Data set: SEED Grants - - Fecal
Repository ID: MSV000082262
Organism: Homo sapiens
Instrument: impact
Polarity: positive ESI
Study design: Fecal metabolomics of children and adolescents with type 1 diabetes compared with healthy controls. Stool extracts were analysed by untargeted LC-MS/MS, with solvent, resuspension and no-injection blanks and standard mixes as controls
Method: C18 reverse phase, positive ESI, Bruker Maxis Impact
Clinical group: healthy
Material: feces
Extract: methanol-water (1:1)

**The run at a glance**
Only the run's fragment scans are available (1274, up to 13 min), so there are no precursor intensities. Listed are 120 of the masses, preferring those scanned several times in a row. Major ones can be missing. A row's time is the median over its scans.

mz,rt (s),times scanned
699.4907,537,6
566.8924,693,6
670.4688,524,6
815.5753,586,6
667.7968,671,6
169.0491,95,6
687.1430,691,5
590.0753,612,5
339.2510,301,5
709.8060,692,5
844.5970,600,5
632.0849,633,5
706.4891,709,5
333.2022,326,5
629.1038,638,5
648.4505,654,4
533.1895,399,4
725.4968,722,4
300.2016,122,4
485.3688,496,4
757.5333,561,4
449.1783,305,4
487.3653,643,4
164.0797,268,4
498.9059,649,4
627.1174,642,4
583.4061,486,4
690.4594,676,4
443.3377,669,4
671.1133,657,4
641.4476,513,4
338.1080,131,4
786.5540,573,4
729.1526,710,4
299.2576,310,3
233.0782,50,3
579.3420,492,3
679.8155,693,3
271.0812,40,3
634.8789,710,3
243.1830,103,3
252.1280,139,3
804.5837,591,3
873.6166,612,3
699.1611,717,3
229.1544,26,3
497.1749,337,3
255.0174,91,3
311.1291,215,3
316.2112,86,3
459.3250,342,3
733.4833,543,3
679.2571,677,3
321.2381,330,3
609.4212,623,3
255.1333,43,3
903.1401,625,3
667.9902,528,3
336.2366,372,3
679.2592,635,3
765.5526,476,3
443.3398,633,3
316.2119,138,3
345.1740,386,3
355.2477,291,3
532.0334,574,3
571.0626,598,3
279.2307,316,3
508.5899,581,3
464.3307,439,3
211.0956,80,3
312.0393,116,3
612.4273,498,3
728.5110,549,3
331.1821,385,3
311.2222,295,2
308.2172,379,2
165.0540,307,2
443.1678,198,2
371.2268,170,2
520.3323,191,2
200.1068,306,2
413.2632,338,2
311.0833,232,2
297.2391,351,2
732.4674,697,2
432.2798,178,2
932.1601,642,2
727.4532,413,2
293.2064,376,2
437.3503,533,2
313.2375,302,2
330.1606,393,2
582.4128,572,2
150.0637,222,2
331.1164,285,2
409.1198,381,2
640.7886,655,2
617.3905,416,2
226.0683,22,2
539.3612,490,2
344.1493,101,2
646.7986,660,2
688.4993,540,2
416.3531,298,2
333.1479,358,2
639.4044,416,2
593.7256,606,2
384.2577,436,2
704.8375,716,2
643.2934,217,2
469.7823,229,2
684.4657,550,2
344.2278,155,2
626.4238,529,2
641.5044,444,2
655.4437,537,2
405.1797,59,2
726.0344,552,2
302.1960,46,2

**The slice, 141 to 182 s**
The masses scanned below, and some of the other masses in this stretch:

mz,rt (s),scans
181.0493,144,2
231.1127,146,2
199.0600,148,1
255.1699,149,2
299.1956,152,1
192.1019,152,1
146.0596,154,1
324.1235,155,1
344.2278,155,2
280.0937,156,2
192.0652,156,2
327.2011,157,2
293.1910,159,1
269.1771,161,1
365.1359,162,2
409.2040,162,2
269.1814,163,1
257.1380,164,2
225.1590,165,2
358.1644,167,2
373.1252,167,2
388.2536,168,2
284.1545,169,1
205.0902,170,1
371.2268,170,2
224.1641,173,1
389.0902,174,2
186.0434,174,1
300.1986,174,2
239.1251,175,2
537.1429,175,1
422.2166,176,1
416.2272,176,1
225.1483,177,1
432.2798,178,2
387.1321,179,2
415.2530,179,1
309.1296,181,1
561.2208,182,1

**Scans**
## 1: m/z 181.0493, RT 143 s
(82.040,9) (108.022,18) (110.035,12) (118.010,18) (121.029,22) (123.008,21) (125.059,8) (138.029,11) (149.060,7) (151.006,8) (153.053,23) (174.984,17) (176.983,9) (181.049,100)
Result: The ion is C9H9O4+.

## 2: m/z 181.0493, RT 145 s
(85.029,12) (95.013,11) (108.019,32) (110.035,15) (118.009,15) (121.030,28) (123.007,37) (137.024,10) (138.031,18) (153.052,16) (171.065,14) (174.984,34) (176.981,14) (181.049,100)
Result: The ion is C9H9O4+. (p = 0.98). Likely class: Benzene and substituted derivatives.
Annotated peaks:
- 181.049 = C9H9O4+ (precursor)
- 137.024 = C7H5O3+ loss of C2H4O
- 121.030 = C7H5O2+ loss of C2H4O2
- 95.013 = C5H3O2+ loss of C4H6O2
- 85.029 = C4H5O2+ loss of C5H4O2

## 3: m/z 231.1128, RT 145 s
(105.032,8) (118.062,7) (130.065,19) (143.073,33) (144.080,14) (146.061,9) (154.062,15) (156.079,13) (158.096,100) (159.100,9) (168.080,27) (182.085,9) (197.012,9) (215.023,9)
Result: Level 3: C13H14N2O2 | [M+H]+ | Tetrahydroharman-3-carboxylic acid or isomer | CC1NC(C(=O)O)Cc2c1[nH]c1ccccc21.
Annotated peaks:
- 168.080 = C12H10N+ loss of CH5NO2
- 158.096 = C11H12N+ loss of C2H3NO2
- 156.079 = C11H10N+ loss of C2H5NO2
- 146.061 = C9H8NO+ loss of C4H7NO
- 144.080 = C10H10N+ loss of C3H5NO2
- 130.065 = C9H8N+

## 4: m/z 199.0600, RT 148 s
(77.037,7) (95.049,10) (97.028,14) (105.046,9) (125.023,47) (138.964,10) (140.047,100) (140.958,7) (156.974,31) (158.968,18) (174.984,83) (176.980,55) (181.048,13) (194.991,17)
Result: Tentatively Syringic acid, COc1cc(C(=O)O)cc(OC)c1O (C9H10O5, [M+H]+). Much of the strong signal is not assigned to this ion.

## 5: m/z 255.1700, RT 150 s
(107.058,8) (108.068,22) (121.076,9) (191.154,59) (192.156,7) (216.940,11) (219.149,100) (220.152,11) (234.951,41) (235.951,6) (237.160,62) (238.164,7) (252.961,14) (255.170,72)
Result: C13H23N2O3+; most likely C13H22N2O3 as [M+H]+. No structure assigned. (p = 0.98).
Annotated peaks:
- 255.170 = C13H23N2O3+ (precursor)
- 237.160 = C13H21N2O2+ loss of H2O
- 219.149 = C13H19N2O+ loss of 2 H2O
- 191.154 = C12H19N2+ loss of CH2O2 + H2O
- 121.076 = C7H9N2+
- 107.058 = C6H7N2+

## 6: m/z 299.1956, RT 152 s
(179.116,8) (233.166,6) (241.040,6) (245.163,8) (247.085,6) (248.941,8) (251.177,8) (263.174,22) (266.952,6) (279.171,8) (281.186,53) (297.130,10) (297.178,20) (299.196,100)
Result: Formula candidates: C15H27N2O4+, score 0.86. The first would be C15H26N2O4 as [M+H]+. Assuming C15H27N2O4+: assigned product ions: 281.186 C15H25N2O3+, 263.174 C15H23N2O2+, 251.177 C14H23N2O2+, 245.163 C15H21N2O+, 233.166 C14H21N2O+, 179.116 C10H15N2O+. Mass differences fit 2 H2O to 263.174, 3 H2O to 245.163.

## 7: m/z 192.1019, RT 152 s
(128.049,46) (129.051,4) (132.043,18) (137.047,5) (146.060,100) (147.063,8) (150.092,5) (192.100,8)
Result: The ion is C11H14NO2+. (p = 0.99).
Annotated peaks:
- 192.100 = C11H14NO2+ (precursor)
- 150.092 = C9H12NO+ loss of C2H2O
- 146.060 = C9H8NO+ loss of C2H6O
- 132.043 = C8H6NO+ loss of C3H8O
- 128.049 = C9H6N+

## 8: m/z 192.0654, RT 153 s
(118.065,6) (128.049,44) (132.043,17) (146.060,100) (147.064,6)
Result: Putatively (2-oxo-2,3-dihydro-1H-indol-3-yl)acetic acid (C10H9NO3, [M+H]+): O=C(O)CC1C(O)=Nc2ccccc21 The spectrum does not separate it from 2-oxo-1,2,3,4-tetrahydroquinoline-4-carboxylic acid (O=C1CC(C(=O)O)c2ccccc2N1). (Organoheterocyclic compounds / Indoles and derivatives).
Annotated peaks:
- 146.060 = C9H8NO+ loss of CH2O2
- 132.043 = C8H6NO+ loss of C2H4O2
- 128.049 = C9H6N+ loss of CH2O2 + H2O
- 118.065 = C8H8N+ loss of C2H2O3

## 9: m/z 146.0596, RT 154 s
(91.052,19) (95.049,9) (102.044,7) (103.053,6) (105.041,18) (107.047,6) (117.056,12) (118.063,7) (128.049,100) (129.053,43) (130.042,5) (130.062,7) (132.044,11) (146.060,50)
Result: The ion is C9H8NO+. A better scan would help confirm this. (p = 0.90).
Annotated peaks:
- 146.060 = C9H8NO+ (precursor)
- 132.044 = C8H6NO+ loss of CH2
- 128.049 = C9H6N+ loss of H2O
- 118.063 = C8H8N+ loss of CO
- 103.053 = C8H7+ loss of HNCO
- 91.052 = C7H7+ loss of C2HNO

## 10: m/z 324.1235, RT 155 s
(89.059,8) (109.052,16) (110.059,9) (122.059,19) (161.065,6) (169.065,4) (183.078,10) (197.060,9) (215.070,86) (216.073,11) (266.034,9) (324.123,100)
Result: The ion is C19H18NO4+. (p = 0.95).
Annotated peaks:
- 324.123 = C19H18NO4+ (precursor)
- 215.070 = C13H11O3+
- 197.060 = C13H9O2+
- 183.078 = C13H11O+
- 169.065 = C12H9O+
- 122.059 = C7H8NO+
- 110.059 = C6H8NO+

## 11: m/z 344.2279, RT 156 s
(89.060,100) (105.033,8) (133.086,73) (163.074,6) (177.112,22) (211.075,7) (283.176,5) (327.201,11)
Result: [M+NH4]+ of C14H30O8: heptaethylene glycol, OCCOCCOCCOCCOCCOCCOCCO. (p = 0.94). Likely class: Organooxygen compounds.
Ranked candidates for C14H30O8 [M+NH4]+:
- heptaethylene glycol, OCCOCCOCCOCCOCCOCCOCCO (0.94)
- something else (0.06)
Annotated peaks:
- 327.201 = C14H31O8+ loss of NH3
- 283.176 = C12H27O7+ from *OCCOCCOCCOCCOCCOCCO
- 177.112 = C8H17O4+ from *CCOCCOCCOCCO
- 163.074 = C10H11O2+
- 133.086 = C6H13O3+ from *CCOCCOCCO
- 105.033 = C7H5O+
- 89.060 = C4H9O2+ from *CCOCCO

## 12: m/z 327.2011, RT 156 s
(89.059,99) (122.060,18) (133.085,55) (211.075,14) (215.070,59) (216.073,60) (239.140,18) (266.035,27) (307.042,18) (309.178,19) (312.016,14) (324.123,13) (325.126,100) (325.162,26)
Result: Appears at about the same time as scan 11, and together they fit one molecule, C14H30O8, as [M+NH4]+ there and [M+H]+ here. So this ion is probably C14H31O8+.

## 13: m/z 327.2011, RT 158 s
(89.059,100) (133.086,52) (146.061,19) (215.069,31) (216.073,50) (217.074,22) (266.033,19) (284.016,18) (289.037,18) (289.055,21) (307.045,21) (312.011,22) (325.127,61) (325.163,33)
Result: Comes out with scan 11, and together they fit one molecule, C14H30O8, as [M+NH4]+ there and [M+H]+ here. Tentatively heptaethylene glycol, OCCOCCOCCOCCOCCOCCOCCO (C14H30O8, [M+H]+). Much of the strong signal is not assigned to this ion.

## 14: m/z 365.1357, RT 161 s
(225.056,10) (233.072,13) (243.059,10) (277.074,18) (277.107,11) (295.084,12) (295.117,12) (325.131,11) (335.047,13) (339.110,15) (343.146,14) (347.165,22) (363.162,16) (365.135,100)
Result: Ion formula probably C20H22NaO5+. This ion alone may not settle the call. Much of the strong signal is not assigned to this ion.

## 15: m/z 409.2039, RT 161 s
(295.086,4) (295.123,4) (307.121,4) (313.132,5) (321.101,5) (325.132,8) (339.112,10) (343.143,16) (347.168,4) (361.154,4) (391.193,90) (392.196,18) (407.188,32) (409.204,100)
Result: Formula candidates: C23H26FN4O2+, score 0.72; C26H25N4O+, score 0.18. The first would be C23H25FN4O2 as [M+H]+. Assuming C23H26FN4O2+: peaks explained: 391.193 C23H24FN4O+, 347.168 C21H20FN4+, 325.132 C19H18FN2O2+, 321.101 C19H14FN2O2+, 295.086 C17H12FN2O2+. Mass differences fit H2O to 391.193.

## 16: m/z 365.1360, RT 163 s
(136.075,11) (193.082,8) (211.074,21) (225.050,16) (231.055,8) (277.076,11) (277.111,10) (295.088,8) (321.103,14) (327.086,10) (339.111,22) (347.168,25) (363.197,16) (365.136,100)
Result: The ion is C20H22NaO5+. This ion alone may not settle the call.

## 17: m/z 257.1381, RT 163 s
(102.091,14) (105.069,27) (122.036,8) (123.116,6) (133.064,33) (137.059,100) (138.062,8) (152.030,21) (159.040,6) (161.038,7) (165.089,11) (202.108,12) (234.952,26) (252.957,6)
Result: C13H21O5+; most likely C13H20O5 as [M+H]+. No structure assigned. A better scan would help confirm this. (p = 0.87).
Ranked candidates for C13H20O5 [M+H]+:
- 2-[4-(3-Hydroxypropyl)-2-methoxyphenoxy]-1,3-propanediol, COc1cc(CCCO)ccc1OC(CO)CO (0.40)
- something else (0.60)
Annotated peaks:
- 165.089 = C10H13O2+ loss of C3H8O3
- 137.059 = C8H9O2+
- 133.064 = C9H9O+
- 123.116 = C9H15+
- 105.069 = C8H9+

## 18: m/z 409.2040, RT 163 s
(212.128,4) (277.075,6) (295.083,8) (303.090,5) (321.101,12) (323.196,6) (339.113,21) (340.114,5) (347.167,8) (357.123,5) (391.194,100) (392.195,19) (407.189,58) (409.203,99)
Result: Formula candidates: C23H26FN4O2+, score 0.74; C26H25N4O+, score 0.15. The first would be C23H25FN4O2 as [M+H]+. Assuming C23H26FN4O2+: assigned ions: 391.194 C23H24FN4O+, 347.167 C21H20FN4+, 321.101 C19H14FN2O2+, 295.083 C17H12FN2O2+, 277.075 C17H10FN2O+. Mass differences fit H2O to 391.194.

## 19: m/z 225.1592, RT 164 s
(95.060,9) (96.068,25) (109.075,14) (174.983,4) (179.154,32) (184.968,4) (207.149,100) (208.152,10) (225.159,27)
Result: Tentatively 8-(1-methylimidazol-2-yl)octanoic acid, Cn1ccnc1CCCCCCCC(=O)O (C12H20N2O2, [M+H]+). (p = 0.50).
Ranked candidates for C12H20N2O2 [M+H]+:
- 8-(1-methylimidazol-2-yl)octanoic acid, Cn1ccnc1CCCCCCCC(=O)O (0.50)
- something else (0.50)
Annotated peaks:
- 225.159 = C12H21N2O2+ (precursor)
- 207.149 = C12H19N2O+ loss of H2O
- 179.154 = C11H19N2+ loss of CH2O2
- 109.075 = C6H9N2+
- 95.060 = C5H7N2+

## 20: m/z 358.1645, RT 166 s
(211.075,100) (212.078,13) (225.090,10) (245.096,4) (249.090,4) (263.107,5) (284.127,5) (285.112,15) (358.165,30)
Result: Formula candidates: C20H24NO5+, score 0.64. Assuming C20H24NO5+: fragment formulas: 285.112 C17H17O4+, 284.127 C17H18NO3+, 263.107 C18H15O2+, 249.090 C17H13O2+, 245.096 C18H13O+, 225.090 C15H13O2+, 211.075 C14H11O2+.

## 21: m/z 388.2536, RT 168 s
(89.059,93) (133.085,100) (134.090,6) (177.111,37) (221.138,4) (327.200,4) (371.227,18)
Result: Likely Octaethylene glycol, OCCOCCOCCOCCOCCOCCOCCOCCO (C16H34O9, [M+NH4]+). (p = 0.89). Likely class: Organooxygen compounds.
Ranked candidates for C16H34O9 [M+NH4]+:
- Octaethylene glycol, OCCOCCOCCOCCOCCOCCOCCOCCO (0.89)
- something else (0.11)
Annotated peaks:
- 371.227 = C16H35O9+ loss of NH3
- 327.200 = C14H31O8+ from *OCCOCCOCCOCCOCCOCCOCCO
- 177.111 = C8H17O4+ from *CCOCCOCCOCCO
- 133.085 = C6H13O3+ from *CCOCCOCCO
- 89.059 = C4H9O2+ from *CCOCCO

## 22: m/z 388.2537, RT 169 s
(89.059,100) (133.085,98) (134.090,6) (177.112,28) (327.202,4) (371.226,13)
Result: Likely Octaethylene glycol, OCCOCCOCCOCCOCCOCCOCCOCCO (C16H34O9, [M+NH4]+). (p = 0.89).
Ranked candidates for C16H34O9 [M+NH4]+:
- Octaethylene glycol, OCCOCCOCCOCCOCCOCCOCCOCCO (0.89)
- something else (0.11)
Annotated peaks:
- 371.226 = C16H35O9+ loss of NH3
- 327.202 = C14H31O8+ from *OCCOCCOCCOCCOCCOCCOCCO
- 177.112 = C8H17O4+ from *CCOCCOCCOCCO
- 133.085 = C6H13O3+ from *CCOCCOCCO
- 89.059 = C4H9O2+ from *CCOCCO

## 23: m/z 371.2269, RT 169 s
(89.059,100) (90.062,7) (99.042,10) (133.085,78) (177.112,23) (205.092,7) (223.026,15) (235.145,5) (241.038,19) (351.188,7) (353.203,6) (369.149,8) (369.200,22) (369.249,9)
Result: Comes out with scan 21, and the two masses fit one molecule, C16H34O9, as [M+NH4]+ there and [M+H]+ here. The ion is then C16H35O9+.
Annotated peaks:
- 177.112 = C8H17O4+
- 133.085 = C6H13O3+
- 99.042 = C5H7O2+
- 89.059 = C4H9O2+

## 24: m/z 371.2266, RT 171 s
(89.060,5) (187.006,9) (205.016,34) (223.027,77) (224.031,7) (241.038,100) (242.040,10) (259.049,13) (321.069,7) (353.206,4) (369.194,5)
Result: Comes out with scan 21, and together they fit one molecule, C16H34O9, as [M+NH4]+ there and [M+H]+ here. That would make the ion C16H35O9+.

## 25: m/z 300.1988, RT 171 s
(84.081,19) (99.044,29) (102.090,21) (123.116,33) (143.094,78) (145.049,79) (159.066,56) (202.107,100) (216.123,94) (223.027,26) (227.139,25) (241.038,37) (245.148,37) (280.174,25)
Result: Low-mass fragments fit 84.081 C5H10N+. Commonly read as 84.081 (lysine or pipecolate immonium), though other structures fit.

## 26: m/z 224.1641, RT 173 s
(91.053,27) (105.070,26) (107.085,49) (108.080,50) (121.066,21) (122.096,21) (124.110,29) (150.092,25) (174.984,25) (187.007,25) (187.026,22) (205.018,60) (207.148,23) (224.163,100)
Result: No confident match or formula.

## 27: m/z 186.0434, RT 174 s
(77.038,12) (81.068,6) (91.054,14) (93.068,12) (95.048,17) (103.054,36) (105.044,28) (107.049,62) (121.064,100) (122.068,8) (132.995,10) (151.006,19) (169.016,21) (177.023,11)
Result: Mass differences fit NH3 to 169.016, H2O + NH3 to 151.006.

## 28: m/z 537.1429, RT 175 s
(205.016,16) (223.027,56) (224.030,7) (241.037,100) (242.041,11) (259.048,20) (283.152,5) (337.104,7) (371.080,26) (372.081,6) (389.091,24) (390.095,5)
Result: Formula candidates: C25H29O11S+, score 0.23.

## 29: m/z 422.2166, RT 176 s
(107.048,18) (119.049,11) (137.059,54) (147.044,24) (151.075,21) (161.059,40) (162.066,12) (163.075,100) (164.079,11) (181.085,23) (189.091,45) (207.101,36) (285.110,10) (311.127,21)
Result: C22H32NO7+; most likely C22H28O7 as [M+NH4]+. No structure assigned. (p = 0.98).
Annotated peaks:
- 311.127 = C19H19O4+
- 207.101 = C12H15O3+
- 189.091 = C12H13O2+
- 181.085 = C10H13O3+
- 163.075 = C10H11O2+
- 161.059 = C10H9O2+
- 151.075 = C9H11O2+
- 147.044 = C9H7O2+
- 137.059 = C8H9O2+
- 119.049 = C8H7O+
- 107.048 = C7H7O+

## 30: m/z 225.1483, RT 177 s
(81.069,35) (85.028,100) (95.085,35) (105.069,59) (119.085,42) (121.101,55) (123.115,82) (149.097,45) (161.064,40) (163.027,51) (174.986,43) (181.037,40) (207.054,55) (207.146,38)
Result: The ion is C13H21O3+. (p = 0.91).
Annotated peaks:
- 149.097 = C10H13O+ loss of C3H8O2
- 123.115 = C9H15+
- 121.101 = C9H13+
- 119.085 = C9H11+
- 105.069 = C8H9+
- 95.085 = C7H11+
- 85.028 = C4H5O2+
- 81.069 = C6H9+

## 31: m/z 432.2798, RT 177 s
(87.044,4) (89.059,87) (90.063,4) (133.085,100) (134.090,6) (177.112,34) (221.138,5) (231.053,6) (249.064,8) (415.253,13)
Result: Likely Nonaethylene glycol, OCCOCCOCCOCCOCCOCCOCCOCCOCCO (C18H38O10, [M+NH4]+). (p = 0.87).
Ranked candidates for C18H38O10 [M+NH4]+:
- Nonaethylene glycol, OCCOCCOCCOCCOCCOCCOCCOCCOCCO (0.87)
- something else (0.13)
Annotated peaks:
- 415.253 = C18H39O10+ loss of NH3
- 221.138 = C10H21O5+ from *CCOCCOCCOCCOCCO
- 177.112 = C8H17O4+ from *CCOCCOCCOCCO
- 133.085 = C6H13O3+ from *CCOCCOCCO
- 89.059 = C4H9O2+ from *CCOCCO
- 87.044 = C4H7O2+

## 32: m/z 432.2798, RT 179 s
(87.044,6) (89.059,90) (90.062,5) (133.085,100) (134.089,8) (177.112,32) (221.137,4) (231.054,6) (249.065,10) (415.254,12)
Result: Likely Nonaethylene glycol, OCCOCCOCCOCCOCCOCCOCCOCCOCCO (C18H38O10, [M+NH4]+). (p = 0.86). Likely class: Organooxygen compounds.
Ranked candidates for C18H38O10 [M+NH4]+:
- Nonaethylene glycol, OCCOCCOCCOCCOCCOCCOCCOCCOCCO (0.86)
- something else (0.14)
Annotated peaks:
- 415.254 = C18H39O10+ loss of NH3
- 221.137 = C10H21O5+ from *CCOCCOCCOCCOCCO
- 177.112 = C8H17O4+ from *CCOCCOCCOCCO
- 133.085 = C6H13O3+ from *CCOCCOCCO
- 89.059 = C4H9O2+ from *CCOCCO
- 87.044 = C4H7O2+

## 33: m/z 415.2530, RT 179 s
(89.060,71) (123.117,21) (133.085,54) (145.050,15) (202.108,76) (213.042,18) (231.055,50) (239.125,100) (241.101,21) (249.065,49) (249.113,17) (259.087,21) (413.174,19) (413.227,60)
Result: Appears at about the same time as scan 31, and together they fit one molecule, C18H38O10, as [M+NH4]+ there and [M+H]+ here. That would make the ion C18H39O10+.

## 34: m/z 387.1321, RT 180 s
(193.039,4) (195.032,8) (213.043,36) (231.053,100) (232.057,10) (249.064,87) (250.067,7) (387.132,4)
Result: Formula candidates: C18H19N4O6+, score 0.09.

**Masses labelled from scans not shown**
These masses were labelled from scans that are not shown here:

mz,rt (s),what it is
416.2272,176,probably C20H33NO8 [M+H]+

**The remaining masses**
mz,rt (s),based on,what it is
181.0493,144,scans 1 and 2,probably C9H9O4+
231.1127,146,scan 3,"tentatively Tetrahydroharman-3-carboxylic acid or an isomer, C13H14N2O2 [M+H]+"
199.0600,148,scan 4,"tentatively Syringic acid, C9H10O5 [M+H]+ (the spectrum may be mixed)"
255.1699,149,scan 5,probably C13H22N2O3 [M+H]+
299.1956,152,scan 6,no label
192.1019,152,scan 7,C11H14NO2+
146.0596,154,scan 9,probably C9H8NO+
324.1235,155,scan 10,C19H18NO4+
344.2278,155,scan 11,"heptaethylene glycol, C14H30O8 [M+NH4]+, usually a lab contaminant"
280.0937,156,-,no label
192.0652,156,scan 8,"putatively (2-oxo-2,3-dihydro-1H-indol-3-yl)acetic acid or an isomer, C10H9NO3 [M+H]+"
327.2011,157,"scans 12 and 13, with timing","probably [M+H]+ of the molecule that gives 344.2278 (heptaethylene glycol), usually a lab contaminant"
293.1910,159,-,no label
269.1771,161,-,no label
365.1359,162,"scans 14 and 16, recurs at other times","tentatively C20H22NaO5+ (the spectrum may be mixed) (perhaps background, or a peak's tail)"
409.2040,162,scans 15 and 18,no label
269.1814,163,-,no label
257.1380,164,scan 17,probably C13H20O5 [M+H]+
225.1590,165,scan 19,"tentatively 8-(1-methylimidazol-2-yl)octanoic acid, C12H20N2O2 [M+H]+"
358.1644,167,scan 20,no label
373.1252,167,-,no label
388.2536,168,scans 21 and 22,"likely Octaethylene glycol, C16H34O9 [M+NH4]+, usually a lab contaminant"
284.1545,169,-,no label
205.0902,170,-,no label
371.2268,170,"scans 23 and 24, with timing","probably [M+H]+ of the molecule that gives 388.2536 (likely Octaethylene glycol), usually a lab contaminant"
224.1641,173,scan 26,no label
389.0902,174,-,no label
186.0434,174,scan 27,no label
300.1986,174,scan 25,no label
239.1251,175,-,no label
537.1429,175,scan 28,no label
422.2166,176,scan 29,probably C22H28O7 [M+NH4]+
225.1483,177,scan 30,C13H21O3+
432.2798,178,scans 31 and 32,"likely Nonaethylene glycol, C18H38O10 [M+NH4]+, usually a lab contaminant"
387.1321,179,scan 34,no label
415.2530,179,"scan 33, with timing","probably [M+H]+ of the molecule that gives 432.2798 (likely Nonaethylene glycol), usually a lab contaminant"
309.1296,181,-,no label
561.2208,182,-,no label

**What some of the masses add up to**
- At 155 s, 2 masses probably come from one molecule, heptaethylene glycol (C14H30O8), usually a lab contaminant: 344.2278 [M+NH4]+ and 327.2011 [M+H]+.
- At 168 s, 2 masses probably come from one molecule, likely Octaethylene glycol (C16H34O9), usually a lab contaminant: 388.2536 [M+NH4]+ and 371.2268 [M+H]+.
- At 178 s, 2 masses probably come from one molecule, likely Nonaethylene glycol (C18H38O10), usually a lab contaminant: 432.2798 [M+NH4]+ and 415.2530 [M+H]+.